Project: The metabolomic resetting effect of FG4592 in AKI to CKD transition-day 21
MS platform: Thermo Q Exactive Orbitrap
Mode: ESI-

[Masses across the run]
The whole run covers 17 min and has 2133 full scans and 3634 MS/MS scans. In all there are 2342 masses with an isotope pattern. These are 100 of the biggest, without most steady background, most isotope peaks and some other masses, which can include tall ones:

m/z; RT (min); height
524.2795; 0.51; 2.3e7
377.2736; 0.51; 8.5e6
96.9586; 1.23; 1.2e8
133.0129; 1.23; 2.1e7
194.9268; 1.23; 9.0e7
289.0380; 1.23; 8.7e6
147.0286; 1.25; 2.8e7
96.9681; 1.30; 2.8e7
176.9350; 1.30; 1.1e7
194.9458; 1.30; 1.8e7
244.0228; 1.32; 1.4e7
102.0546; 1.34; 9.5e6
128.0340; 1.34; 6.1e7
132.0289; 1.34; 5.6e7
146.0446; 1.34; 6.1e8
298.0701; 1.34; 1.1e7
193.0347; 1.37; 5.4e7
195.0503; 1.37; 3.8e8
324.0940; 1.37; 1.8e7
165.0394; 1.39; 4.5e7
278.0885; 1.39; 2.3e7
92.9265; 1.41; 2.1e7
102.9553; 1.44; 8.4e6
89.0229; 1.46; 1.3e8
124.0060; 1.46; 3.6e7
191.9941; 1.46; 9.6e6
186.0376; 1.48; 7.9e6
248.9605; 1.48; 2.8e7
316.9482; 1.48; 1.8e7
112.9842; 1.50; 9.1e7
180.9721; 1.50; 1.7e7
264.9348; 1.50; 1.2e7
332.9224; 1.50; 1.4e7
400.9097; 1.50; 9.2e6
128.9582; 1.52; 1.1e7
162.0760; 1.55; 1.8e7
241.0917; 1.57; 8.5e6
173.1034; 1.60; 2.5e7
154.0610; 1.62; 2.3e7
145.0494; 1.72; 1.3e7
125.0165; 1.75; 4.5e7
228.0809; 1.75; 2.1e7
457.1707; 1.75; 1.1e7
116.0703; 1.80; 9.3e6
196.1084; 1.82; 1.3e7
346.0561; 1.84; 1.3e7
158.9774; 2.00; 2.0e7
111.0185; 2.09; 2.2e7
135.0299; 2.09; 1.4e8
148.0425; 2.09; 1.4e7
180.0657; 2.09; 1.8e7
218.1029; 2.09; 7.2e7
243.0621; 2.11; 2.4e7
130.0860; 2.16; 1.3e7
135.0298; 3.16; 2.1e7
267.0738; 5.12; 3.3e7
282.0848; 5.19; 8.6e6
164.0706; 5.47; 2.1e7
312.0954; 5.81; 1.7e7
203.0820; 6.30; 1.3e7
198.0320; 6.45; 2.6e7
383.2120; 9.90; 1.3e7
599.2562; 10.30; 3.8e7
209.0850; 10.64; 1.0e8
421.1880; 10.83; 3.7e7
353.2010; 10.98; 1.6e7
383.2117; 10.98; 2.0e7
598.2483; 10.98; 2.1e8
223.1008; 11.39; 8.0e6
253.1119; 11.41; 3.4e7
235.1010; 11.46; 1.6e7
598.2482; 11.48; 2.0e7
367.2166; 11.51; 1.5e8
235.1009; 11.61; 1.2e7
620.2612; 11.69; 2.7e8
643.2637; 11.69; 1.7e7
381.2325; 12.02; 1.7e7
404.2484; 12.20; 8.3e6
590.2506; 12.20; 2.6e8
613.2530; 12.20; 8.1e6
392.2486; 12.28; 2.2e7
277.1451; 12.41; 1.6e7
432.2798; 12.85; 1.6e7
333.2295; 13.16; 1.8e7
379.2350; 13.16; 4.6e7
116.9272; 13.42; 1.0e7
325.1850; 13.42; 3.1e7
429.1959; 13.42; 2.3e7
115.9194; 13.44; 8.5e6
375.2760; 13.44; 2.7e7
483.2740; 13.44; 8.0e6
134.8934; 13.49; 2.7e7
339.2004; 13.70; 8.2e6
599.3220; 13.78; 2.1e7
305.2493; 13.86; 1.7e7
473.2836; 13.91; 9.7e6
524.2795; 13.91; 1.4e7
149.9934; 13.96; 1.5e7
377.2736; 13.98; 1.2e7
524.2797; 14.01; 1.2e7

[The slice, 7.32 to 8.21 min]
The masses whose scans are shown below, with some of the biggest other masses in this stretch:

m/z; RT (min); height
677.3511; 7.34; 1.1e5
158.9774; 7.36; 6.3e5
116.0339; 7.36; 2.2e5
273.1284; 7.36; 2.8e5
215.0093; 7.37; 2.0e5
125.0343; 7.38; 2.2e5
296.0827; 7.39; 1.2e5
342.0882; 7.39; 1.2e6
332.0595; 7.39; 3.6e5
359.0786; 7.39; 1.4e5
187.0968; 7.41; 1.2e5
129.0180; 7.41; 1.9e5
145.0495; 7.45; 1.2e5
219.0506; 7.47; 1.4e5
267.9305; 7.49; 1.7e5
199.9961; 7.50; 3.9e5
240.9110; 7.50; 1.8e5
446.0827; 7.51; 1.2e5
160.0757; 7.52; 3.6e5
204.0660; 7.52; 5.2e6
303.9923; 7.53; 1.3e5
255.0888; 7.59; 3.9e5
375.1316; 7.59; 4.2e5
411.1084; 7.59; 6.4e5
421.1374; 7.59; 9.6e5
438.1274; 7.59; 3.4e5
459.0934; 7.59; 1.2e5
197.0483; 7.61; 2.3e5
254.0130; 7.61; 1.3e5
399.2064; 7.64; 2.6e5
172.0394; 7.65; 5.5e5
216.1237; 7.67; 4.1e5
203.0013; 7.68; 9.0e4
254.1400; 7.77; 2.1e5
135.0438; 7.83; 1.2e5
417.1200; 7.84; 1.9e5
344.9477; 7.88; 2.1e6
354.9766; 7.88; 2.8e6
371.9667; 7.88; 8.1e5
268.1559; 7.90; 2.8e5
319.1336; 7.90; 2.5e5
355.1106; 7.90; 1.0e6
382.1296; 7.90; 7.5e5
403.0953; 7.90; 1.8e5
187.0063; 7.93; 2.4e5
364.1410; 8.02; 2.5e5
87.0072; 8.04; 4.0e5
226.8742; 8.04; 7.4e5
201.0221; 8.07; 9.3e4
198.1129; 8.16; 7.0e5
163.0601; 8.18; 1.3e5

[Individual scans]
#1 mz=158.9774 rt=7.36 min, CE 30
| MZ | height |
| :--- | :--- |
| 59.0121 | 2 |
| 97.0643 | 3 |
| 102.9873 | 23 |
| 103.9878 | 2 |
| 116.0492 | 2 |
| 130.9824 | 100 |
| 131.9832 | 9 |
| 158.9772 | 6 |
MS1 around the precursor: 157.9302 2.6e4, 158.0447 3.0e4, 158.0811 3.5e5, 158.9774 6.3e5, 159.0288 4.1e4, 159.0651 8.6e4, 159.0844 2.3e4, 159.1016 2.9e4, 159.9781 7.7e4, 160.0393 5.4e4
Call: Reads as magnesium adduct ion (MgC3H3O6-). Estimated probability 0.86.

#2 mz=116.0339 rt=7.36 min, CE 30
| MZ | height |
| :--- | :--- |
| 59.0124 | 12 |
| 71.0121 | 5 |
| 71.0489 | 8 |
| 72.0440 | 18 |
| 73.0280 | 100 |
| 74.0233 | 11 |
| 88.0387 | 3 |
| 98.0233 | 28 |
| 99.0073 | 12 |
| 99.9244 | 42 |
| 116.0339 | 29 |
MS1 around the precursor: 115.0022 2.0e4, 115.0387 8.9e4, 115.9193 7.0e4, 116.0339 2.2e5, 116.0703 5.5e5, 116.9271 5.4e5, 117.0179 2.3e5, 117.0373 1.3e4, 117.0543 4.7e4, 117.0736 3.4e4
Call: Precursor loses HNCO to 73.0280. By mass alone: 74.0233 C2H4NO2-, 73.0280 C3H5O2-, 72.0440 C3H6NO-, 59.0124 C2H3O2-. No confident formula. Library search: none. The spectrum may be mixed.

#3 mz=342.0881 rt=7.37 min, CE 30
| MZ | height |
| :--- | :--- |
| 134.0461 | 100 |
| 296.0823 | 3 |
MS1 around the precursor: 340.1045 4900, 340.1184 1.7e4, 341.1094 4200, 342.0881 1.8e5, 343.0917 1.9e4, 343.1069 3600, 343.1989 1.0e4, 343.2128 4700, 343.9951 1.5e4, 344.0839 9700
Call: Best ion formula, uncertain: C12H16N5O5S-. Estimated probability 0.82.
Annotated peaks:
  m/z 134.0461 C5H4N5-

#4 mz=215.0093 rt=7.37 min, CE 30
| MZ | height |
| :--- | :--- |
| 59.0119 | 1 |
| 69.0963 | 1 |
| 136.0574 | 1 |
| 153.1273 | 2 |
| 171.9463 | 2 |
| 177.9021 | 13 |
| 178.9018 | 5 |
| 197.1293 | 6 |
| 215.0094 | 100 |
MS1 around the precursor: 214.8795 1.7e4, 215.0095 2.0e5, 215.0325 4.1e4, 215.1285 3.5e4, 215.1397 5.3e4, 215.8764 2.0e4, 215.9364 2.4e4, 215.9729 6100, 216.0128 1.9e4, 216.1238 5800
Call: Reads as inorganic or metal-containing ion. Estimated probability 0.80.

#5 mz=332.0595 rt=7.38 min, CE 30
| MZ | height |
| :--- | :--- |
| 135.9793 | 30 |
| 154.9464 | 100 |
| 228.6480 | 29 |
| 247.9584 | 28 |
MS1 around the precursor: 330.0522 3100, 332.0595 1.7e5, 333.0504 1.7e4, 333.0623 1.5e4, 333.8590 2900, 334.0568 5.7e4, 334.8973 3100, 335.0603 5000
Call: Comes out with scan 3, and the two masses fit one molecule, C11H15N5O3S, as [M+HCOO]- there and [M+Cl]- here. Tentatively 5'-methylthioadenosine, CSCC1OC(n2cnc3c(N)ncnc32)C(O)C1O or a related isomer (C11H15N5O3S, [M+Cl]-). This ion alone may not settle the call. Estimated probability 0.61.
Annotated peaks:
  m/z 135.9793 C3H3ClNO3-

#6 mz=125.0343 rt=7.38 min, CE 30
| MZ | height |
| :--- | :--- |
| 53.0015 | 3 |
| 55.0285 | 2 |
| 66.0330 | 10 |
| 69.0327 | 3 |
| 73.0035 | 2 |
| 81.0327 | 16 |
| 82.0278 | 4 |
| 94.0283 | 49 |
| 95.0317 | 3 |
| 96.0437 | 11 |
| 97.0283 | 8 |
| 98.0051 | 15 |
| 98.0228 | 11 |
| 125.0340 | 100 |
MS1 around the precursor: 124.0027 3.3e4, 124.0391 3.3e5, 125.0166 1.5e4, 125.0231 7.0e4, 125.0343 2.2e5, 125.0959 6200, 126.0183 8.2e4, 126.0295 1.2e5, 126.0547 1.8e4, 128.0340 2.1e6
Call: Likely formula C5H6N2O2 ([M-H]-, ion C5H5N2O2-).

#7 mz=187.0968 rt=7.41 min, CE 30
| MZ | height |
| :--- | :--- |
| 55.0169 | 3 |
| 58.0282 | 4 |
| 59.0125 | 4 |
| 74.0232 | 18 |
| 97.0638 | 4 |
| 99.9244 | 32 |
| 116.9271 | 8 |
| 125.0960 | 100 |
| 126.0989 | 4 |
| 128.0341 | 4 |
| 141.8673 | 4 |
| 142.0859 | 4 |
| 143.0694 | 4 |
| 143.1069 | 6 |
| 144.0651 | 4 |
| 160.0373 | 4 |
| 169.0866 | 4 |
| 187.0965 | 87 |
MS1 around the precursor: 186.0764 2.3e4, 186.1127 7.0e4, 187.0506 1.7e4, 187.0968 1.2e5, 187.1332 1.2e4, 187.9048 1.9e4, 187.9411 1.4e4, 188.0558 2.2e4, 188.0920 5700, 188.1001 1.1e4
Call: Tentatively Azelaic acid, O=C(O)CCCCCCCC(=O)O or a related isomer (C9H16O4, [M-H]-). Estimated probability 0.53. Class: Fatty Acyls.
Chance of each structure for C9H16O4 [M-H]-:
  Azelaic acid, O=C(O)CCCCCCCC(=O)O (0.30)
  3,4-dimethylheptanedioic acid, CC(CCC(=O)O)C(C)CC(=O)O (0.10)
  3,5-dimethylheptanedioic acid, CC(CC(=O)O)CC(C)CC(=O)O (0.03)
  other (0.57)
Annotated peaks:
  m/z 125.0960 C8H13O- loss of CH2O3
  m/z 143.0694 C7H11O3- loss of C2H4O
  m/z 143.1069 C8H15O2- loss of CO2
  m/z 187.0965 C9H15O4- precursor

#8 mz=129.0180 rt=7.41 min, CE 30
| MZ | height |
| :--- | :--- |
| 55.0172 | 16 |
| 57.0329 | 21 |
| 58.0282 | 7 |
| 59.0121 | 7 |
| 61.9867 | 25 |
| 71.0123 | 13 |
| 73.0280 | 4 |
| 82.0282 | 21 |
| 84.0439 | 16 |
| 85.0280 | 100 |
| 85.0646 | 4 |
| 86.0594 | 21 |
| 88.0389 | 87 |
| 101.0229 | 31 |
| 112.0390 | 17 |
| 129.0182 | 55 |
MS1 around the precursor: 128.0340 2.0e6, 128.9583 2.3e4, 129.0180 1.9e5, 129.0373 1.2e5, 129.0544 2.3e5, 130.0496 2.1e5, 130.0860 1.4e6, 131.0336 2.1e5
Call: Best ion formula, uncertain: C5H5O4-. Possibly formed in the source. The spectrum may be mixed.

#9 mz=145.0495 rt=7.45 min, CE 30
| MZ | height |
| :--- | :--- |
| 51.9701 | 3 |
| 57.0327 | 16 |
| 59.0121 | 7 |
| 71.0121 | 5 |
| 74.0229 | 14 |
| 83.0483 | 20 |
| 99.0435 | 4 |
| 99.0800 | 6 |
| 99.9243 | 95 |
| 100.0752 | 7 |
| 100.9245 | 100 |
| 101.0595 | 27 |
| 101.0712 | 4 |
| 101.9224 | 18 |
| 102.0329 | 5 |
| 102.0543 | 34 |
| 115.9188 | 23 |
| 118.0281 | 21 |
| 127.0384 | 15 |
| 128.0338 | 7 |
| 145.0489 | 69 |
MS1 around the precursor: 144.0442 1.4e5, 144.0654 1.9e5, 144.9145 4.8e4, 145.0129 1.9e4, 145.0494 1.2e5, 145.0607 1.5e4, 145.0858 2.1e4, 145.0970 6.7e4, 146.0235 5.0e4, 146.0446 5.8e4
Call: By mass alone: 59.0121 C2H3O2-, 57.0327 C3H5O-. No confident formula. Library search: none. The spectrum may be mixed.

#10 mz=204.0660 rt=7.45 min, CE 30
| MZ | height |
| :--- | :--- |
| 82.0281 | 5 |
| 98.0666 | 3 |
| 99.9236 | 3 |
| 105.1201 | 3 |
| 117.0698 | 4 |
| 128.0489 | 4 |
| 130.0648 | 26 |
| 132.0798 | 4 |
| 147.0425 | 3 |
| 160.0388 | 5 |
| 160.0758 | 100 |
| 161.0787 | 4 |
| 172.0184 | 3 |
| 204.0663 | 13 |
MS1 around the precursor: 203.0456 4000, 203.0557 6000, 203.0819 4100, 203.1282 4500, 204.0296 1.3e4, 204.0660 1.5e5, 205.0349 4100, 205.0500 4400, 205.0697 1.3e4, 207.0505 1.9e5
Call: Likely formula C11H11NO3 ([M-H]-, ion C11H10NO3-). Estimated probability 0.98.
Chance of each structure for C11H11NO3 [M-H]-:
  N-Cinnamoylglycine, O=C(O)CNC(=O)C=Cc1ccccc1 (0.47)
  other (0.53)
Annotated peaks:
  m/z 82.0281 C4H4NO-
  m/z 130.0648 C9H8N- loss of C2H2O3
  m/z 160.0388 C9H6NO2- loss of C2H4O
  m/z 160.0758 C10H10NO- loss of CO2
  m/z 204.0663 C11H10NO3- precursor

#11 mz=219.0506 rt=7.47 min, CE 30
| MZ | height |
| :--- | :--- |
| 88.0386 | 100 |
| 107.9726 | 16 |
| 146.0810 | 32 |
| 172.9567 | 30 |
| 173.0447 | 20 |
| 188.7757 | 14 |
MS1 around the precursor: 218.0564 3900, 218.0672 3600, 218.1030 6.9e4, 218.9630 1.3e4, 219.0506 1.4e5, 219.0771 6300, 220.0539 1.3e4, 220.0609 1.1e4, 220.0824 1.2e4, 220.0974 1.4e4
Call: Precursor loses CH2O2 to 173.0447. By mass alone: 88.0386 C3H6NO2-. No confident formula. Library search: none.

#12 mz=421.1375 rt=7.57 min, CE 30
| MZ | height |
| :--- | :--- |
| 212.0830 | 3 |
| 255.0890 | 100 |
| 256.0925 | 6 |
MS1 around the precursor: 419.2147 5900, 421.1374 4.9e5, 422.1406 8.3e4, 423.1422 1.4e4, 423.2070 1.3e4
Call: The ion is C18H21N4O8-. Estimated probability 1.00. Class: Pteridines and derivatives.

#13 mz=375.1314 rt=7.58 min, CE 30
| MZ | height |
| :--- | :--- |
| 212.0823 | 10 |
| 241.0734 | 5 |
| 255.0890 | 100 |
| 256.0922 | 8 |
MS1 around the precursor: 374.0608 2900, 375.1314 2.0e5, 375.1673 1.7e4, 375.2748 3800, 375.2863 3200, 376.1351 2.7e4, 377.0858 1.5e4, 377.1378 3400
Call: Elutes with scan 12, and the two masses fit one molecule, C17H20N4O6, as [M+HCOO]- there and [M-H]- here. [M-H]- of C17H20N4O6, probably Riboflavin, Cc1cc2nc3c(=O)[nH]c(=O)nc-3n(CC(O)C(O)C(O)CO)c2cc1C. Estimated probability 0.79. Class: Pteridines and derivatives.
Chance of each structure for C17H20N4O6 [M-H]-:
  Riboflavin, Cc1cc2nc3c(=O)[nH]c(=O)nc-3n(CC(O)C(O)C(O)CO)c2cc1C (0.79)
  Cc1cc(CC(O)C(O)C(O)CO)c2nc3[nH]c(=O)[nH]c(=O)c3nc2c1C (0.07)
  Cc1cc2nc(-c3nnco3)c(=O)n(CC(O)C(O)C(O)CO)c2cc1C (0.04)
  other (0.10)

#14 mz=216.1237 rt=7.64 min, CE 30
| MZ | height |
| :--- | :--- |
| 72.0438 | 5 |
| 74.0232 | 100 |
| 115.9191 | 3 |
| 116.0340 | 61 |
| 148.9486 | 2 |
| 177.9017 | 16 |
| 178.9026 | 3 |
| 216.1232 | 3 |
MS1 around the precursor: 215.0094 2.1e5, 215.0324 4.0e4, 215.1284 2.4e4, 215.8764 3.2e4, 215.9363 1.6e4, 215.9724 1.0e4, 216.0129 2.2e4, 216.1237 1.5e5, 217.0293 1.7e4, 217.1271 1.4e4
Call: Likely formula C10H19NO4 ([M-H]-, ion C10H18NO4-). Estimated probability 1.00. Class: Carboxylic acids and derivatives.
Chance of each structure for C10H19NO4 [M-H]-:
  2-(3-hydroxyoctanoylamino)acetic acid, CCCCCC(O)CC(=O)NCC(=O)O (in silico) (0.15)
  other (0.85)
Annotated peaks:
  m/z 72.0438 C3H6NO-
  m/z 74.0232 C2H4NO2-
  m/z 116.0340 C4H6NO3-
  m/z 216.1232 C10H18NO4- precursor

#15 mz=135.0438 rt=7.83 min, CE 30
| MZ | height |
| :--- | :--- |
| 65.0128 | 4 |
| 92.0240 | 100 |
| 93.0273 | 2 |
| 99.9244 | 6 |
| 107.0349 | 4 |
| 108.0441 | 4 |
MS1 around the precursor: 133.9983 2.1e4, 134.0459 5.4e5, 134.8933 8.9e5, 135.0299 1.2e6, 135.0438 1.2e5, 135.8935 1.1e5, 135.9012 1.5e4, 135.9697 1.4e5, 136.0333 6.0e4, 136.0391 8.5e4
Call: Likely formula C8H8O2 ([M-H]-, ion C8H7O2-). The spectrum may be mixed.

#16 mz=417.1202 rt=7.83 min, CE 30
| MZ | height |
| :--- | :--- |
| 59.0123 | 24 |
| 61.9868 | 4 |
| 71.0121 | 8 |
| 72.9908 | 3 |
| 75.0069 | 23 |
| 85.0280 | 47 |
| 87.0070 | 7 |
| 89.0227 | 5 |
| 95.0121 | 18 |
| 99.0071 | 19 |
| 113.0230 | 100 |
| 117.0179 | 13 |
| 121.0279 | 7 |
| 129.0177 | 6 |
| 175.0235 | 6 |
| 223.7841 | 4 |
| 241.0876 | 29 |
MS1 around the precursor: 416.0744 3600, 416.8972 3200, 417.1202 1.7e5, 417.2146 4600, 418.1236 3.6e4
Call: Likely formula C21H22O9 ([M-H]-, ion C21H21O9-). Estimated probability 0.99.
Chance of each structure for C21H22O9 [M-H]-:
  Equol 4'-O-glucuronide, O=C(O)C1OC(Oc2ccc(C3COc4cc(O)ccc4C3)cc2)C(O)C(O)C1O (0.15)
  Equol 7-O-glucuronide, O=C(O)C1OC(Oc2ccc3c(c2)OCC(c2ccc(O)cc2)C3)C(O)C(O)C1O (0.13)
  other (0.72)
Annotated peaks:
  m/z 59.0123 C2H3O2-
  m/z 71.0121 C3H3O2-
  m/z 75.0069 C2H3O3-
  m/z 85.0280 C4H5O2-
  m/z 87.0070 C3H3O3-
  m/z 89.0227 C3H5O3-
  m/z 95.0121 C5H3O2-
  m/z 99.0071 C4H3O3-
  m/z 113.0230 C5H5O3-
  m/z 117.0179 C4H5O4-
  m/z 121.0279 C7H5O2-
  m/z 129.0177 C5H5O4-
  m/z 175.0235 C6H7O6-

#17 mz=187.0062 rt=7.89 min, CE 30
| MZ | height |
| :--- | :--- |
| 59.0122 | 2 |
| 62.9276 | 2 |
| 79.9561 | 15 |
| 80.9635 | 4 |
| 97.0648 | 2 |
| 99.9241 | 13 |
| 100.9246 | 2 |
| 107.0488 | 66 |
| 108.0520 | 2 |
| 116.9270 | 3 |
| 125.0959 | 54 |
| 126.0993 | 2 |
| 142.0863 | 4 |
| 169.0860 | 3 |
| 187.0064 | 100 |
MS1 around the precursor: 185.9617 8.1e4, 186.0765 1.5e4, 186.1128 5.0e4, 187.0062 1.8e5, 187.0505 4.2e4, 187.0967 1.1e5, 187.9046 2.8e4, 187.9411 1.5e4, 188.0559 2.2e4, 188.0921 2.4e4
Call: Likely formula C7H8O4S ([M-H]-, ion C7H7O4S-). Estimated probability 0.98. Class: Organic sulfuric acids and derivatives.
Chance of each structure for C7H8O4S [M-H]-:
  o-cresol sulfate, Cc1ccccc1OS(=O)(=O)O (0.10)
  p-Cresol sulfate, Cc1ccc(OS(=O)(=O)O)cc1 (0.09)
  (3-methylphenyl) hydrogen sulfate, Cc1cccc(OS(=O)(=O)O)c1 (0.04)
  other (0.77)
Annotated peaks:
  m/z 80.9635 HO3S-
  m/z 107.0488 C7H7O- loss of SO3
  m/z 187.0064 C7H7O4S- precursor

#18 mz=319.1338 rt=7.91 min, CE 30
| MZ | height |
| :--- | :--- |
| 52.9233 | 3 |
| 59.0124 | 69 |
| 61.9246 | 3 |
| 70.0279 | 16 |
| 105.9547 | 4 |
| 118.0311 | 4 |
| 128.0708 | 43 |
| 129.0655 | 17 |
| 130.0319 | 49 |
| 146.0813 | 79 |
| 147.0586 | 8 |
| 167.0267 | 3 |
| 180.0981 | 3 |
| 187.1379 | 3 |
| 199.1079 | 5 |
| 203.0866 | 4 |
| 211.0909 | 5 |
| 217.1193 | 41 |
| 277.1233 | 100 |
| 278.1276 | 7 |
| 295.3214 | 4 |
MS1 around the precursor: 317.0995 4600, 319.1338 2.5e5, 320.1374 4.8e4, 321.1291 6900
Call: Likely formula C13H24N2O5S ([M-H]-, ion C13H23N2O5S-). Estimated probability 0.99. Class: Carboxylic acids and derivatives.
Chance of each structure for C13H24N2O5S [M-H]-:
  CC(=O)OC(C(=O)NCCC(=O)NCCS)C(C)(C)CO (in silico) (0.09)
  CC(=O)OCC(C)(C)C(O)C(=O)NCCC(=O)NCCS (0.04)
  other (0.87)
Annotated peaks:
  m/z 59.0124 C2H3O2-
  m/z 70.0279 C3H4NO-
  m/z 128.0708 C6H10NO2-
  m/z 129.0655 C5H9N2O2-
  m/z 130.0319 C5H8NOS-
  m/z 146.0813 C6H12NO3-
  m/z 147.0586 C5H11N2OS-
  m/z 199.1079 C9H15N2O3-
  m/z 211.0909 C10H15N2OS-
  m/z 217.1193 C9H17N2O4-

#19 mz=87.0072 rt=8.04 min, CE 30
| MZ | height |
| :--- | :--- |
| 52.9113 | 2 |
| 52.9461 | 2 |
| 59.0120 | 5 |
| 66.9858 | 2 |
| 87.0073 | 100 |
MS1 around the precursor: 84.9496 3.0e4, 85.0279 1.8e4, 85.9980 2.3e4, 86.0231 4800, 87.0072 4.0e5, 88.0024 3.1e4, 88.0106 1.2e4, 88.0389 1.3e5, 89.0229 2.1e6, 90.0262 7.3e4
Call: Reads as inorganic or metal-containing ion. Estimated probability 0.65.

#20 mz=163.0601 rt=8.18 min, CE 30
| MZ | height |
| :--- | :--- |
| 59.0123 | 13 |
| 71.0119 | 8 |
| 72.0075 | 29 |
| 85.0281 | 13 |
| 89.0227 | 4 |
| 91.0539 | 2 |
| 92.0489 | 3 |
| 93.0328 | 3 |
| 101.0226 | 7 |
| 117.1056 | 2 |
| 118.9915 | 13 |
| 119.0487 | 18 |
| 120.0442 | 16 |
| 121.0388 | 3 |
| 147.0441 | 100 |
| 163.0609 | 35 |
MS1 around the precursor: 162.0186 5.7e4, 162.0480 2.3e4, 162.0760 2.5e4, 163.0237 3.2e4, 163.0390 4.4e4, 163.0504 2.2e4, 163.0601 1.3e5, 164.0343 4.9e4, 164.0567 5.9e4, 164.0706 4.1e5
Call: The ion is C6H11O5-. Much of the strong signal is not assigned to this ion. The spectrum may be mixed.

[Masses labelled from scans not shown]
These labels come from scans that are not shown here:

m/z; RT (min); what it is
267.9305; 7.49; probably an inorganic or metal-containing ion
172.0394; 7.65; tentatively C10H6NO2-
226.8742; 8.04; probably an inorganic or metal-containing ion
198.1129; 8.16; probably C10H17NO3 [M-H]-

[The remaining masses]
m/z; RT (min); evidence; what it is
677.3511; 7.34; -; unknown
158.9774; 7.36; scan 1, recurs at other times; probably a magnesium adduct ion (perhaps background, or a peak's tail)
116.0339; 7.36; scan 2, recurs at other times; unknown (perhaps background, or a peak's tail)
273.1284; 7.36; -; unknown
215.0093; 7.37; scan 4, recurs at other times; probably an inorganic or metal-containing ion (perhaps background, or a peak's tail)
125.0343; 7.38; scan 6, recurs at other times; probably C5H6N2O2 [M-H]- (perhaps background, or a peak's tail)
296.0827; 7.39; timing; probably [M-H]- of the molecule that gives 332.0595 (tentatively 5'-methylthioadenosine or an isomer)
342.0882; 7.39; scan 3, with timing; probably [M+HCOO]- of the molecule that gives 332.0595 (tentatively 5'-methylthioadenosine or an isomer)
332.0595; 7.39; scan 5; tentatively 5'-methylthioadenosine or an isomer, C11H15N5O3S [M+Cl]-
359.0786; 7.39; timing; probably [M+NO3]- of the molecule that gives 332.0595 (tentatively 5'-methylthioadenosine or an isomer)
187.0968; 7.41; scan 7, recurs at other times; tentatively Azelaic acid or an isomer, C9H16O4 [M-H]- (perhaps background, or a peak's tail)
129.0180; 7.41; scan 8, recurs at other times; tentatively C5H5O4- (the spectrum may be mixed) (perhaps background, or a peak's tail)
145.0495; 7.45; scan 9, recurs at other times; unknown (perhaps background, or a peak's tail)
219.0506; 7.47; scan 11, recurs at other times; unknown (perhaps background, or a peak's tail)
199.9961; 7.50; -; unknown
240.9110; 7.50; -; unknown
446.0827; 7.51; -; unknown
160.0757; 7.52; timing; probably an in-source fragment of the molecule that gives 204.0660 (C11H11NO3)
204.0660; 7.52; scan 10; probably C11H11NO3 [M-H]-
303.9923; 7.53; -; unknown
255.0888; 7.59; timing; probably an in-source fragment of the molecule that gives 375.1316 (likely Riboflavin)
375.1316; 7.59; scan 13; likely Riboflavin, C17H20N4O6 [M-H]-
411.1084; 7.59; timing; probably [M+Cl]- of the molecule that gives 375.1316 (likely Riboflavin)
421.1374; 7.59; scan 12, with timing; probably [M+HCOO]- of the molecule that gives 375.1316 (likely Riboflavin)
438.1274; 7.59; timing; probably [M+NO3]- of the molecule that gives 375.1316 (likely Riboflavin)
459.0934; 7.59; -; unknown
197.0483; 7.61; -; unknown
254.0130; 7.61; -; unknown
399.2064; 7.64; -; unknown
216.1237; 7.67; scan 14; probably C10H19NO4 [M-H]-
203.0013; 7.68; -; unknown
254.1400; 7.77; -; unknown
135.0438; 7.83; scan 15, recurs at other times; probably C8H8O2 [M-H]- (the spectrum may be mixed) (perhaps background, or a peak's tail)
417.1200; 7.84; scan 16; probably C21H22O9 [M-H]-
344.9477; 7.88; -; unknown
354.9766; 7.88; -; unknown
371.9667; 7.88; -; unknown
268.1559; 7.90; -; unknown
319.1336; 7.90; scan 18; probably C13H24N2O5S [M-H]-
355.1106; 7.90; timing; probably [M+Cl]- of the molecule that gives 319.1336 (C13H24N2O5S)
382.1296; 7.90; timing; probably [M+NO3]- of the molecule that gives 319.1336 (C13H24N2O5S)
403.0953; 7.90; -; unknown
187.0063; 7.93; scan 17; probably C7H8O4S [M-H]-
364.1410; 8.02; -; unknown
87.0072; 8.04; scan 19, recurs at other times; probably an inorganic or metal-containing ion (perhaps background, or a peak's tail)
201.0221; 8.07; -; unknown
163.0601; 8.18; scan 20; probably C6H11O5- (the spectrum may be mixed)

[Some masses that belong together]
- At 7.39 min, 4 masses probably come from one molecule, tentatively 5'-methylthioadenosine or an isomer (C11H15N5O3S): 332.0595 [M+Cl]-, 296.0827 [M-H]-, 342.0882 [M+HCOO]- and 359.0786 [M+NO3]-.
- At 7.52 min, 2 masses probably come from one molecule, C11H11NO3: 204.0660 [M-H]- and 160.0757 fragment.
- At 7.59 min, 5 masses probably come from one molecule, likely Riboflavin (C17H20N4O6): 375.1316 [M-H]-, 421.1374 [M+HCOO]-, 411.1084 [M+Cl]-, 438.1274 [M+NO3]- and 255.0888 fragment.
- At 7.90 min, 3 masses probably come from one molecule, C13H24N2O5S: 319.1336 [M-H]-, 355.1106 [M+Cl]- and 382.1296 [M+NO3]-.